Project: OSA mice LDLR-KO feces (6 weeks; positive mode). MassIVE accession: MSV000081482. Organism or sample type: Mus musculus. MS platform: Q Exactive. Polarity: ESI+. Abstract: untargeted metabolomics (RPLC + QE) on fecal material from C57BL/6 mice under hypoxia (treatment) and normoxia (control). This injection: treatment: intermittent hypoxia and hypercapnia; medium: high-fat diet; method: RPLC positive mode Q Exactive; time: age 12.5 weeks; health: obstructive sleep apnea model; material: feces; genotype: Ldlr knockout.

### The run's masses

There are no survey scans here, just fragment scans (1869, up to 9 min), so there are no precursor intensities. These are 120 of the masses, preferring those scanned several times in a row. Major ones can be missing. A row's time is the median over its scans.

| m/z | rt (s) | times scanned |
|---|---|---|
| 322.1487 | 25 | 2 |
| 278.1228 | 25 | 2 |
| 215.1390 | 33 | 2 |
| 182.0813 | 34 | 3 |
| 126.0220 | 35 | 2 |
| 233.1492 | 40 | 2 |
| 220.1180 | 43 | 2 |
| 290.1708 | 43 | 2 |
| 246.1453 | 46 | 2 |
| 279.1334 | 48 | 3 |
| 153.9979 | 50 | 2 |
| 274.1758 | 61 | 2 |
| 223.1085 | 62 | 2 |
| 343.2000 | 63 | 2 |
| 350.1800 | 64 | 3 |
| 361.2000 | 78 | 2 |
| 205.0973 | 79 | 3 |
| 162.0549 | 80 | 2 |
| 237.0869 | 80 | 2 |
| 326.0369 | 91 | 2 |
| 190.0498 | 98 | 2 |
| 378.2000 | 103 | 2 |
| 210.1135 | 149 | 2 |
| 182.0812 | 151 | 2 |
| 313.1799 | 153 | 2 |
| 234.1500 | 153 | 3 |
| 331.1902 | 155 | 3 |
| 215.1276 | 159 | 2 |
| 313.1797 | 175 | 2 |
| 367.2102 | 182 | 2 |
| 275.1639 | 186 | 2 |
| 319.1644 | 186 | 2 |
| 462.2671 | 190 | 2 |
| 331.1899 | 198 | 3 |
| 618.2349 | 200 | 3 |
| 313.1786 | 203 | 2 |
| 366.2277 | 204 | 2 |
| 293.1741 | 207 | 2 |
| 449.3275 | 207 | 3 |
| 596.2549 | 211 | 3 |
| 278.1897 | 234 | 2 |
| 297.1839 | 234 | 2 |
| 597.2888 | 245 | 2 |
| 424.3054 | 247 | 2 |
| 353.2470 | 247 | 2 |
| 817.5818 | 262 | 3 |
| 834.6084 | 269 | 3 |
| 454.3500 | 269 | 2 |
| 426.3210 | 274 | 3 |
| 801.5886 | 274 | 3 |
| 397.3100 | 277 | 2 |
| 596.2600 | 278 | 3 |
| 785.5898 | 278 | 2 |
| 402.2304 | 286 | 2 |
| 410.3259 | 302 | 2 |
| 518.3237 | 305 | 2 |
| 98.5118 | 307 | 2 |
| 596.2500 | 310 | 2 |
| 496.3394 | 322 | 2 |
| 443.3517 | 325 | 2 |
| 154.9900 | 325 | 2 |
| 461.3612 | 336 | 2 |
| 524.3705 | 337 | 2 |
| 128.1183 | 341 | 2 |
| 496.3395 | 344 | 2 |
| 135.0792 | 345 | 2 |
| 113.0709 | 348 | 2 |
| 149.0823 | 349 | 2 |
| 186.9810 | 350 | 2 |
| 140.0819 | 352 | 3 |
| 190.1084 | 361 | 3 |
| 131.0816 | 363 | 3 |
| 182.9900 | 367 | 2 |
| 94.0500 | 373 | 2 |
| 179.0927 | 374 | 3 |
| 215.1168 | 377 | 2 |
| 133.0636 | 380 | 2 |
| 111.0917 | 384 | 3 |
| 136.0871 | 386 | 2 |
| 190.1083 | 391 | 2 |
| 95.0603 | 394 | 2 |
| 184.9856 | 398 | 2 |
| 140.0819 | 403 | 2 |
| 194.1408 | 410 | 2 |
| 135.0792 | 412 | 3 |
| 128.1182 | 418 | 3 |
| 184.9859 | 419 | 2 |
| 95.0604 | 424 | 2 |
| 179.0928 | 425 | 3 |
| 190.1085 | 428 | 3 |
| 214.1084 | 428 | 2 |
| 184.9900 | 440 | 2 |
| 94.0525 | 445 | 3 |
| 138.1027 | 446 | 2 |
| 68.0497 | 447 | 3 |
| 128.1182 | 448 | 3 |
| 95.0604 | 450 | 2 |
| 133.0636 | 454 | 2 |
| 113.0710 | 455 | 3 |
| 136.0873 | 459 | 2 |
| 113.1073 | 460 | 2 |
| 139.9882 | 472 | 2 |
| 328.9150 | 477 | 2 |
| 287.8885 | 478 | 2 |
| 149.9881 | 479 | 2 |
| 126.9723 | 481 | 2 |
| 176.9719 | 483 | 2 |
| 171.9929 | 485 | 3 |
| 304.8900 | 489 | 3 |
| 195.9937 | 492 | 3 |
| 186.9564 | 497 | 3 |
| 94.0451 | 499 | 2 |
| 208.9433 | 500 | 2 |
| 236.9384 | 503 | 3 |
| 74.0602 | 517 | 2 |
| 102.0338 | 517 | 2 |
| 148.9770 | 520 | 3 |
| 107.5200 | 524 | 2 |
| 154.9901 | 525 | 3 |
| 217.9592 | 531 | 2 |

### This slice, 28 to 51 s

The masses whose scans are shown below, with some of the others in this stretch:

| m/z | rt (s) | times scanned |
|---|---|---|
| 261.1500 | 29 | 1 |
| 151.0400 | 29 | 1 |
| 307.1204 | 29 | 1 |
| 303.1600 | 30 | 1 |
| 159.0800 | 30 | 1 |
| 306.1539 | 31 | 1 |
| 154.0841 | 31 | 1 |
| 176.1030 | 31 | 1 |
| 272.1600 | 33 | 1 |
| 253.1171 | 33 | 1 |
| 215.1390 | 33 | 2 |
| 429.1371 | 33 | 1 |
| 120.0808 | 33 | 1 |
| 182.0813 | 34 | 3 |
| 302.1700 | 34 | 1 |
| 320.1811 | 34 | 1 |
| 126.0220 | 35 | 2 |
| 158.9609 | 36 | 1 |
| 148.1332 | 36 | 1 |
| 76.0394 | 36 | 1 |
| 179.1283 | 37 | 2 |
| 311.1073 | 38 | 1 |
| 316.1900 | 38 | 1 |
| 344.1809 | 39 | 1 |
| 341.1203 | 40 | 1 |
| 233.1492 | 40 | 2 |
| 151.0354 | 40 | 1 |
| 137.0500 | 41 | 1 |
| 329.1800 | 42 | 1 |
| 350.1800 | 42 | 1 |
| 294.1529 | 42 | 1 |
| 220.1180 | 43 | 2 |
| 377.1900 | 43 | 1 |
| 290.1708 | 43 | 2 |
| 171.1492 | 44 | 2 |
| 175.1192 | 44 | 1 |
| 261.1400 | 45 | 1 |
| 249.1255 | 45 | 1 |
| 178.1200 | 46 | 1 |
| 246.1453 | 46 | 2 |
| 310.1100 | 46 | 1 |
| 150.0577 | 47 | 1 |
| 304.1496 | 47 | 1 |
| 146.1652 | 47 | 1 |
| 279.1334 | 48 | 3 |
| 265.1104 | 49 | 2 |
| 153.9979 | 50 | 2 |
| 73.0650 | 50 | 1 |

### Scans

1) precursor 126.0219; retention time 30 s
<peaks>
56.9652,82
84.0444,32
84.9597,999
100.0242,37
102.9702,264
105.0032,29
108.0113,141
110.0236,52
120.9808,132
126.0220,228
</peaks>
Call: [M+H]+ of C2H7NO3S: Taurine, NCCS(=O)(=O)O. Much of the strong signal is not assigned to this ion.

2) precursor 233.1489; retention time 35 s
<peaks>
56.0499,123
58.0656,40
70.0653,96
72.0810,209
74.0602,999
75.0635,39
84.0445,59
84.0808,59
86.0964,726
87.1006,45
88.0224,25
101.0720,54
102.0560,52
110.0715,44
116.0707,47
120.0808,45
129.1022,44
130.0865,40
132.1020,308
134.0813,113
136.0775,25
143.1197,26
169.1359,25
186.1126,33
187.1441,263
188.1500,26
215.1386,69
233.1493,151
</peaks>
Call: Ion C10H21N2O4+, likely [M+H]+ of C10H20N2O4; structure open. Confidence 0.94. Class: Carboxylic acids and derivatives.
Assigned peaks:
233.1493: C10H21N2O4+ (precursor)
215.1386: C10H19N2O3+ (loss of H2O)
187.1441: C9H19N2O2+ (loss of CH2O2)
134.0813: C5H12NO3+ (loss of C5H9NO)
132.1020: C6H14NO2+ (loss of C4H7NO2)
130.0865: C6H12NO2+ (loss of C4H9NO2)
129.1022: C6H13N2O+ (loss of C4H8O3)
120.0808: C8H10N+
116.0707: C5H10NO2+ (loss of C5H11NO2)
86.0964: C5H12N+ (loss of C5H9NO4)
84.0808: C5H10N+ (loss of C5H11NO4)
84.0445: C4H6NO+ (loss of C6H15NO3)
74.0602: C3H8NO+ (loss of C7H13NO3)
72.0810: C4H10N+ (loss of C6H11NO4)
70.0653: C4H8N+ (loss of C6H13NO4)
58.0656: C3H8N+ (loss of C7H13NO4)
56.0499: C3H6N+ (loss of C7H15NO4)

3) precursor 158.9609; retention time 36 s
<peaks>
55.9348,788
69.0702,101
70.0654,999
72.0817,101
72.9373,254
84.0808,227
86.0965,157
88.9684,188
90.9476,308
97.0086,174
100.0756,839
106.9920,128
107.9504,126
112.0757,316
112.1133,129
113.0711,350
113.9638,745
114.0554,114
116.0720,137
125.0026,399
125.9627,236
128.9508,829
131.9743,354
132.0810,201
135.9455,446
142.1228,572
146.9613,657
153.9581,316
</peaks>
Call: Reads as iron adduct ion (FeC3H5NO3+). This scan alone may not settle the call. Confidence 0.95.

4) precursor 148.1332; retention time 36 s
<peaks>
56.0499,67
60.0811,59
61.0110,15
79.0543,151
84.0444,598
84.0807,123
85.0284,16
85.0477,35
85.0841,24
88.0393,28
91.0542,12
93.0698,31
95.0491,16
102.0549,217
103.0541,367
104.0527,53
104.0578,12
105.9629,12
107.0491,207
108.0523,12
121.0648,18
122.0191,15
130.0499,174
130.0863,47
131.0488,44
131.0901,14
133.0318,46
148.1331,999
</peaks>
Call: Tentative composition C7H18NO2+. This spectrum alone may not be enough to confirm it. Much of the strong signal is not assigned to this ion.

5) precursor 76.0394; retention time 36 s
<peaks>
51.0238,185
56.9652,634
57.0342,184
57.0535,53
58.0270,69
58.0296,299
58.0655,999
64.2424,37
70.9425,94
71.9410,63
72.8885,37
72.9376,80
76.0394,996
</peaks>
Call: Composition C2H6NO2+; not identified further. Much of the strong signal is not assigned to this ion.

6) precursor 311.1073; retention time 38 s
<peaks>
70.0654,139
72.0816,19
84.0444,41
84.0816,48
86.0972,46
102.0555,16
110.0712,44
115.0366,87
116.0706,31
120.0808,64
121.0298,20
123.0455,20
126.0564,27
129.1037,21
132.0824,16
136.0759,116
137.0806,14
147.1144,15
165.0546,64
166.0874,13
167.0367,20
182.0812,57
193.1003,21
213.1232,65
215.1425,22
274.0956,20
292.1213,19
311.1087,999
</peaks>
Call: Small ions: 136.0759 C8H10NO+, 120.0808 C8H10N+, 116.0706 C5H10NO2+, 102.0555 C4H8NO2+, 86.0972 C5H12N+, 84.0816 C5H10N+, 84.0444 C4H6NO+, 72.0816 C4H10N+, 70.0654 C4H8N+. Commonly read as 136.0759 (tyrosine immonium), 120.0808 (phenylalanine immonium), 86.0972 (leucine or isoleucine immonium), though other structures fit. No confident formula. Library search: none.

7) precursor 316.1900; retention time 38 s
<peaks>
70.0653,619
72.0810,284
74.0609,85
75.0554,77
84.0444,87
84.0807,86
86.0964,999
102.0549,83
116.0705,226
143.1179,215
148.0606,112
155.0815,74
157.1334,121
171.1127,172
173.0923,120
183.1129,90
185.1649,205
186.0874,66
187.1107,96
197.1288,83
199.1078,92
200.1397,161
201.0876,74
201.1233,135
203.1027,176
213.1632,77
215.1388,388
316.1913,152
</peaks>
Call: Small ions: 116.0705 C5H10NO2+, 102.0549 C4H8NO2+, 86.0964 C5H12N+, 84.0807 C5H10N+, 84.0444 C4H6NO+, 75.0554 C2H7N2O+, 74.0609 C3H8NO+, 72.0810 C4H10N+, 70.0653 C4H8N+. Commonly read as 86.0964 (leucine or isoleucine immonium), 70.0653 (proline immonium), though other structures fit. No confident formula. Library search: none.

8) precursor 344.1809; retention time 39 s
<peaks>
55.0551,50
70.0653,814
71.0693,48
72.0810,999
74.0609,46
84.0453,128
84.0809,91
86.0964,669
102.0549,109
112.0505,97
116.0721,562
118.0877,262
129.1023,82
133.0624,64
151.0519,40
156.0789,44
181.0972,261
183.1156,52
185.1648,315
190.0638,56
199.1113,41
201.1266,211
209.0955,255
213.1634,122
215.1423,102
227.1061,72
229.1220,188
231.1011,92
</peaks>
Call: [M+H]+ of C15H25N3O6; a weak lead is Leu-Asp-Pro, CC(C)CC(N)C(=O)NC(CC(=O)O)C(=O)N1CCCC1C(=O)O or something close to it. Confidence 0.51.
Possible structures for C15H25N3O6 [M+H]+ (probability):
Leu-Asp-Pro, CC(C)CC(N)C(=O)NC(CC(=O)O)C(=O)N1CCCC1C(=O)O, p=0.17
Ile-Asp-Pro, CCC(C)C(N)C(=O)NC(CC(=O)O)C(=O)N1CCCC1C(=O)O, p=0.08
other, p=0.75
Assigned peaks:
231.1011: C14H15O3+
229.1220: C13H15N3O+•
215.1423: C13H17N3+•
209.0955: C13H11N3+•
201.1266: C14H17O+
199.1113: C14H15O+
185.1648: C10H21N2O+ (loss of C5H5NO5)
181.0972: C9H13N2O2+ (loss of C6H13NO4)
129.1023: C6H13N2O+
112.0505: C4H6N3O+
102.0549: C4H8NO2+
86.0964: C5H12N+
84.0809: C5H10N+
84.0453: C4H6NO+
74.0609: C3H8NO+
72.0810: C4H10N+
70.0653: C4H8N+
55.0551: C4H7+

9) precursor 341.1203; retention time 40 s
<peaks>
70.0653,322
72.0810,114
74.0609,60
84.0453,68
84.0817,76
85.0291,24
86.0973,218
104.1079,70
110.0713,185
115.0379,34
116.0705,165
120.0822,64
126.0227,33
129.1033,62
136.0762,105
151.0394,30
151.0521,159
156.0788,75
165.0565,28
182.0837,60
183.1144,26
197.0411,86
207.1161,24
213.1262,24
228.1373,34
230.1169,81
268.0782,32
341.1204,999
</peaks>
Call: Small ions: 136.0762 C8H10NO+, 116.0705 C5H10NO2+, 104.1079 C5H14NO+, 86.0973 C5H12N+, 85.0291 C4H5O2+, 84.0453 C4H6NO+, 74.0609 C3H8NO+, 72.0810 C4H10N+, 70.0653 C4H8N+. Commonly read as 136.0762 (tyrosine immonium), 104.1079 (choline), 86.0973 (leucine or isoleucine immonium), though other structures fit. No confident formula. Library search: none.

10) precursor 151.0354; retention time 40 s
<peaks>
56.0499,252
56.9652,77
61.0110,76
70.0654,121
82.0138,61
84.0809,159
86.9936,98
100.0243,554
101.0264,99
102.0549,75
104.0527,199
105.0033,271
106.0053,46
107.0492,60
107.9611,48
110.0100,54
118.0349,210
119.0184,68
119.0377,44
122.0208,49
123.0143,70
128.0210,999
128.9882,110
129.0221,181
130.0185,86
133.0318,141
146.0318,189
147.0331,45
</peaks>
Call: Reads as magnesium adduct ion (MgC5H7N2O2+). This scan alone may not settle the call. Confidence 0.77.

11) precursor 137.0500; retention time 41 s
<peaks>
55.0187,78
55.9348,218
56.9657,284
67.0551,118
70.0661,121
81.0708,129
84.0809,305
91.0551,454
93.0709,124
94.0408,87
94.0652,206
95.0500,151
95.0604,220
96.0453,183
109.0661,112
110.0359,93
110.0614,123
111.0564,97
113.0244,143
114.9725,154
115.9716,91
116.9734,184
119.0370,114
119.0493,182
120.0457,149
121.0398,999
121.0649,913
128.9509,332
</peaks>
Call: Small ions: 91.0551 C7H7+, 67.0551 C5H7+. Commonly read as 91.0551 (benzyl or tropylium), though other structures fit. No confident formula. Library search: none.

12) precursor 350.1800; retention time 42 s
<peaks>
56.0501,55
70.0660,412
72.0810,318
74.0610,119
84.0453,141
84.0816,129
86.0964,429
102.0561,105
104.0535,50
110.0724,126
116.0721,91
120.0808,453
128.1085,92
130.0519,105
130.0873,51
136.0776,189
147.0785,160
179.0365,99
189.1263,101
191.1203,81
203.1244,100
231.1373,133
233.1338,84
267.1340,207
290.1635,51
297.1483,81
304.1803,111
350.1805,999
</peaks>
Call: Small ions: 120.0808 C8H10N+, 86.0964 C5H12N+, 84.0816 C5H10N+, 74.0610 C3H8NO+, 72.0810 C4H10N+, 70.0660 C4H8N+, 56.0501 C3H6N+. Commonly read as 120.0808 (phenylalanine immonium), 86.0964 (leucine or isoleucine immonium), 84.0816 (lysine or pipecolate immonium), though other structures fit. No confident formula. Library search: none.

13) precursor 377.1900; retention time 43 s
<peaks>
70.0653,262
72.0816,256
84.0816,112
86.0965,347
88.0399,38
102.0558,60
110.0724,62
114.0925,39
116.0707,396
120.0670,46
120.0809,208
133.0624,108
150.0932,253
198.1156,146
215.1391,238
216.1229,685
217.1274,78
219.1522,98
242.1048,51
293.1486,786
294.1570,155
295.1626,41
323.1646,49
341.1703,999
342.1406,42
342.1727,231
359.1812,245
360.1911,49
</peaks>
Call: Ion C16H29N2O8+, likely [M+H]+ of C16H28N2O8; structure open. Confidence 0.88. Class: Carboxylic acids and derivatives.
Possible structures for C16H28N2O8 [M+H]+ (probability):
CC(C)C(NCC(=O)C(O)C(O)C(O)CO)C(=O)N1CCCC1C(=O)O (in silico), p=0.09
CC(C)C(NCC1(O)OC(CO)C(O)C1O)C(=O)N1CCCC1C(=O)O (in silico), p=0.05
other, p=0.86
Assigned peaks:
359.1812: C16H27N2O7+ (loss of H2O)
341.1703: C16H25N2O6+ (loss of 2 H2O)
294.1570: C15H22N2O4+•
293.1486: C15H21N2O4+
216.1229: C10H18NO4+ (loss of C6H11NO4)
215.1391: C10H19N2O3+ (loss of C6H10O5)
198.1156: C13H14N2+•
120.0809: C8H10N+
116.0707: C5H10NO2+
102.0558: C4H8NO2+
86.0965: C5H12N+
84.0816: C5H10N+
72.0816: C4H10N+
70.0653: C4H8N+

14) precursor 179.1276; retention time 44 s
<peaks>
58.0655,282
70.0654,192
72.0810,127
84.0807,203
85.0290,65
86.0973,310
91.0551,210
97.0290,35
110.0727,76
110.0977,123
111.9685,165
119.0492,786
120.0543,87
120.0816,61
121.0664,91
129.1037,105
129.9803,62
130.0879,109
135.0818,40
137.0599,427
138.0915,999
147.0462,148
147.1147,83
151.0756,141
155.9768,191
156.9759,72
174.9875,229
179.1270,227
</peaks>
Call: Small ions: 86.0973 C5H12N+, 84.0807 C5H10N+, 72.0810 C4H10N+, 70.0654 C4H8N+, 58.0655 C3H8N+. Commonly read as 86.0973 (leucine or isoleucine immonium), 84.0807 (lysine or pipecolate immonium), 70.0654 (proline immonium), though other structures fit. No confident formula. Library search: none.

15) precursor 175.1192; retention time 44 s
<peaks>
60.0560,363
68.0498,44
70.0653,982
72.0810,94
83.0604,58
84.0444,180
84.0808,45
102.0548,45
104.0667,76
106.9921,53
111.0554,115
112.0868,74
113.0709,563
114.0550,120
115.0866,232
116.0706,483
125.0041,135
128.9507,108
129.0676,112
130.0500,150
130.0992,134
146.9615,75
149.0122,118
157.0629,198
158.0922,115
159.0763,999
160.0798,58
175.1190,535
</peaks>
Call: Likely Arginine, NC(N)=NCCCC(N)C(=O)O (C6H14N4O2, [M+H]+). Confidence 0.88.
Possible structures for C6H14N4O2 [M+H]+ (probability):
Arginine, NC(N)=NCCCC(N)C(=O)O, p=0.88
other, p=0.12
Assigned peaks:
175.1190: C6H15N4O2+ (precursor)
158.0922: C6H12N3O2+ (loss of NH3)
116.0706: C5H10NO2+ (loss of CH5N3)
115.0866: C5H11N2O+ (loss of CH4N2O)
114.0550: C5H8NO2+ (loss of CH7N3)
113.0709: C5H9N2O+ (loss of CH6N2O)
112.0868: C5H10N3+ (loss of CH5NO2)
111.0554: C5H7N2O+
102.0548: C4H8NO2+ (loss of C2H7N3)
84.0808: C5H10N+ (loss of CH5N3O2)
84.0444: C4H6NO+ (loss of C2H9N3O)
83.0604: C4H7N2+ (loss of C2H8N2O2)
72.0810: C4H10N+ (loss of C2H5N3O2)
70.0653: C4H8N+ (loss of C2H7N3O2)
68.0498: C4H6N+ (loss of C2H9N3O2)

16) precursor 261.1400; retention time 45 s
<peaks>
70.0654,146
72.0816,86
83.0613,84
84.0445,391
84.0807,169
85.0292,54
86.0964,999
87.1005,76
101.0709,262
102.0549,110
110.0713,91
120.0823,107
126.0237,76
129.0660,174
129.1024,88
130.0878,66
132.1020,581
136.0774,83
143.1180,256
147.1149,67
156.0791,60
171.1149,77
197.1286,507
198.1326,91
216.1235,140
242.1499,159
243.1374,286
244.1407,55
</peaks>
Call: Small ions: 143.1180 C7H15N2O+, 132.1020 C6H14NO2+, 129.1024 C6H13N2O+, 129.0660 C5H9N2O2+, 84.0807 C5H10N+, 84.0445 C4H6NO+, 72.0816 C4H10N+, 70.0654 C4H8N+. Commonly read as 84.0807 (lysine or pipecolate immonium), 84.0445 (glutamate or glutamine fragment), though other structures fit. No confident formula. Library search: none.

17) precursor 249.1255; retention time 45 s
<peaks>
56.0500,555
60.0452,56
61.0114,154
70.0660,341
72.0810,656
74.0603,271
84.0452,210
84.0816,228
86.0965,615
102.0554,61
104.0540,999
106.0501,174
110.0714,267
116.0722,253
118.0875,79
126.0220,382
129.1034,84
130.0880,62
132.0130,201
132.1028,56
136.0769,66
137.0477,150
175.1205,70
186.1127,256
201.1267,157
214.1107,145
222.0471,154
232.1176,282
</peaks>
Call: [M+H]+ of C10H20N2O3S; a weak lead is met-val, CSCCC(N)C(=O)NC(C(=O)O)C(C)C or something close to it. Confidence 0.57. Class: Carboxylic acids and derivatives.
Assigned peaks:
186.1127: C9H16NO3+ (loss of CH5NS)
132.1028: C6H14NO2+ (loss of C4H7NOS)
126.0220: C2H8NO3S+ (loss of C8H13N)
106.0501: C3H8NO3+ (loss of C7H13NS)
102.0554: C4H8NO2+ (loss of C6H13NOS)
86.0965: C5H12N+ (loss of C5H9NO3S)
84.0816: C5H10N+ (loss of C5H11NO3S)
84.0452: C4H6NO+ (loss of C6H15NO2S)
74.0603: C3H8NO+ (loss of C7H13NO2S)
72.0810: C4H10N+ (loss of C6H11NO3S)
70.0660: C4H8N+ (loss of C6H13NO3S)
61.0114: C2H5S+ (loss of C8H16N2O3)
60.0452: C2H6NO+ (loss of C8H15NO2S)
56.0500: C3H6N+ (loss of C7H15NO3S)

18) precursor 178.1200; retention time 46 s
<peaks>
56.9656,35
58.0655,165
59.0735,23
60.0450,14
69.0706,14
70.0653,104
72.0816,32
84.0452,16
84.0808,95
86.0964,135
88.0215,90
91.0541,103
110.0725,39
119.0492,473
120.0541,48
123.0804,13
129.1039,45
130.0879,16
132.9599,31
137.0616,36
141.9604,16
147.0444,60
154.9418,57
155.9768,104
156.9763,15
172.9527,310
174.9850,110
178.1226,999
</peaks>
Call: Ion C11H16NO+, likely [M+H]+ of C11H15NO; structure open. Confidence 0.85.
Assigned peaks:
178.1226: C11H16NO+ (precursor)
119.0492: C8H7O+ (loss of C3H9N)
91.0541: C7H7+ (loss of C4H9NO)
86.0964: C5H12N+ (loss of C6H4O)
84.0808: C5H10N+ (loss of C6H6O)
72.0816: C4H10N+ (loss of C7H6O)
70.0653: C4H8N+ (loss of C7H8O)
58.0655: C3H8N+ (loss of C8H8O)

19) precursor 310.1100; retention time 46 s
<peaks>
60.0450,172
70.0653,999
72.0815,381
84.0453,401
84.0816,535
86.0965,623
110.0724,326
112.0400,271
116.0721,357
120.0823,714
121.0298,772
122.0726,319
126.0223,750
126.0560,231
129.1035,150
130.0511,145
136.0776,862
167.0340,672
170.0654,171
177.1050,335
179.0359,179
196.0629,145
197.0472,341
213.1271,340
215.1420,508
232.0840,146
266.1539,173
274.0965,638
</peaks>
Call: Small ions: 112.0400 C5H6NO2+, 86.0965 C5H12N+, 84.0816 C5H10N+, 84.0453 C4H6NO+, 72.0815 C4H10N+, 70.0653 C4H8N+, 60.0450 C2H6NO+. Commonly read as 86.0965 (leucine or isoleucine immonium), 84.0816 (lysine or pipecolate immonium), 84.0453 (glutamate or glutamine fragment), though other structures fit. No confident formula. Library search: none.

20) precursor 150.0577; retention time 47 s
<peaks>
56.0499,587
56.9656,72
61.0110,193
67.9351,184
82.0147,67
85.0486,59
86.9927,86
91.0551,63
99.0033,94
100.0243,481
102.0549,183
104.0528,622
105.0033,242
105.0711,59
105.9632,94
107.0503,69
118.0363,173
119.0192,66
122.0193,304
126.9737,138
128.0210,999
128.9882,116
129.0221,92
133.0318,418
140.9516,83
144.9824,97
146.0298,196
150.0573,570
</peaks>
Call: Tentative composition C5H12NO2S+. This scan alone may not settle the call.

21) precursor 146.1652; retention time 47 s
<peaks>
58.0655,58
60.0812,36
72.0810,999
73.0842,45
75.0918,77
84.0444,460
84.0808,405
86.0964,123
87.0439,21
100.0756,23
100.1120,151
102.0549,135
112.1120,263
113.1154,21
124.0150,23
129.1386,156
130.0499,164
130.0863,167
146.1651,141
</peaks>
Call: [M+H]+ of C7H19N3: spermidine, NCCCCNCCCN. Much of the strong signal is not assigned to this ion.

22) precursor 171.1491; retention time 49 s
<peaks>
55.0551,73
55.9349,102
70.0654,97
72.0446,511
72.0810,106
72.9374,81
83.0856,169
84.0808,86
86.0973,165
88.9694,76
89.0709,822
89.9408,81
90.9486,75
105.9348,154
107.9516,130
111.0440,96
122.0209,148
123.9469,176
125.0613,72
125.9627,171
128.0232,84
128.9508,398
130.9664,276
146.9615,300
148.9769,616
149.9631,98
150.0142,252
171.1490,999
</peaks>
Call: Ion C9H19N2O+, likely [M+H]+ of C9H18N2O; structure open.

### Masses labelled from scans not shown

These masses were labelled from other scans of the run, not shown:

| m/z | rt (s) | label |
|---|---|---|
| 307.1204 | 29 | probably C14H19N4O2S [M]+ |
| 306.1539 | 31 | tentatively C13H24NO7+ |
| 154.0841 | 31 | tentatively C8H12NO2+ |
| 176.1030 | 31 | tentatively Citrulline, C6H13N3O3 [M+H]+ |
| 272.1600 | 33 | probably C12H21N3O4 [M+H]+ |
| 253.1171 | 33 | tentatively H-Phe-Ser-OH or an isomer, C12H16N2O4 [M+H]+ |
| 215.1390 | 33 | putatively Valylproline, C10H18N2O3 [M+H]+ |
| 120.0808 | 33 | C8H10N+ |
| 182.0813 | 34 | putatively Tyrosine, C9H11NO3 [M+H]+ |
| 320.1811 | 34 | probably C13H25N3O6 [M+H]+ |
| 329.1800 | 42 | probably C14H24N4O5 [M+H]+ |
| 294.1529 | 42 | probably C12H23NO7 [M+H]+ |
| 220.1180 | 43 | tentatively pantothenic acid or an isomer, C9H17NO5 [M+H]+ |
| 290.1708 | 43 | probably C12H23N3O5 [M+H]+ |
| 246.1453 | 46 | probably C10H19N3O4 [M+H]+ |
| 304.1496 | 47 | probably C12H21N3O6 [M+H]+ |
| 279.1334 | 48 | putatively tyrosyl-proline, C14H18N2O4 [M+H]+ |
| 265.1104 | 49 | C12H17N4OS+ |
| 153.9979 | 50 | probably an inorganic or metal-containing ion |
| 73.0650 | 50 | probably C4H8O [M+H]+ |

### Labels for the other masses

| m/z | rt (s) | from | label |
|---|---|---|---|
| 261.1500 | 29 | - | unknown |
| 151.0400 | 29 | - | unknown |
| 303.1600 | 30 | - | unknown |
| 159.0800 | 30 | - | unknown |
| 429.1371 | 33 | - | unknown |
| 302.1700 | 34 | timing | probably [M+H-H2O]+ of the molecule that gives 320.1811 (C13H25N3O6) |
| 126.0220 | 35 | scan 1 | likely Taurine, C2H7NO3S [M+H]+ (the spectrum may be mixed) |
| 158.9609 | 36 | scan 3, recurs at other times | probably an iron adduct ion (perhaps background, or a peak's tail) |
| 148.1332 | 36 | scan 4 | tentatively C7H18NO2+ (the spectrum may be mixed) |
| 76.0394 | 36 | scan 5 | probably C2H6NO2+ (the spectrum may be mixed) |
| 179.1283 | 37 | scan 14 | unknown |
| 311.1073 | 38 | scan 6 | unknown |
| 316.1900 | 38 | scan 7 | unknown |
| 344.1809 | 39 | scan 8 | tentatively Leu-Asp-Pro or an isomer, C15H25N3O6 [M+H]+ |
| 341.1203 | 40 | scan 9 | unknown |
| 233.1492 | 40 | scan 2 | probably C10H20N2O4 [M+H]+ |
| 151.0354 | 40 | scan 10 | probably a magnesium adduct ion |
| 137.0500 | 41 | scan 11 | unknown |
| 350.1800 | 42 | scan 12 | unknown |
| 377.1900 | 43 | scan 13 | probably C16H28N2O8 [M+H]+ |
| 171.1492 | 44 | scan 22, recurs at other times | probably C9H18N2O [M+H]+ (perhaps background, or a peak's tail) |
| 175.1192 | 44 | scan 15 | likely Arginine, C6H14N4O2 [M+H]+ |
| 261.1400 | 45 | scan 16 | unknown |
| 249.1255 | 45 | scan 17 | tentatively met-val or an isomer, C10H20N2O3S [M+H]+ |
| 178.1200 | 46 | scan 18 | probably C11H15NO [M+H]+ |
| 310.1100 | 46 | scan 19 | unknown |
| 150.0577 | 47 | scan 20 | tentatively C5H12NO2S+ |
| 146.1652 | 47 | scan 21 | likely spermidine, C7H19N3 [M+H]+ (the spectrum may be mixed) |

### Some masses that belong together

- At 34 s, 2 masses probably come from one molecule, C13H25N3O6: 320.1811 [M+H]+ and 302.1700 [M+H-H2O]+.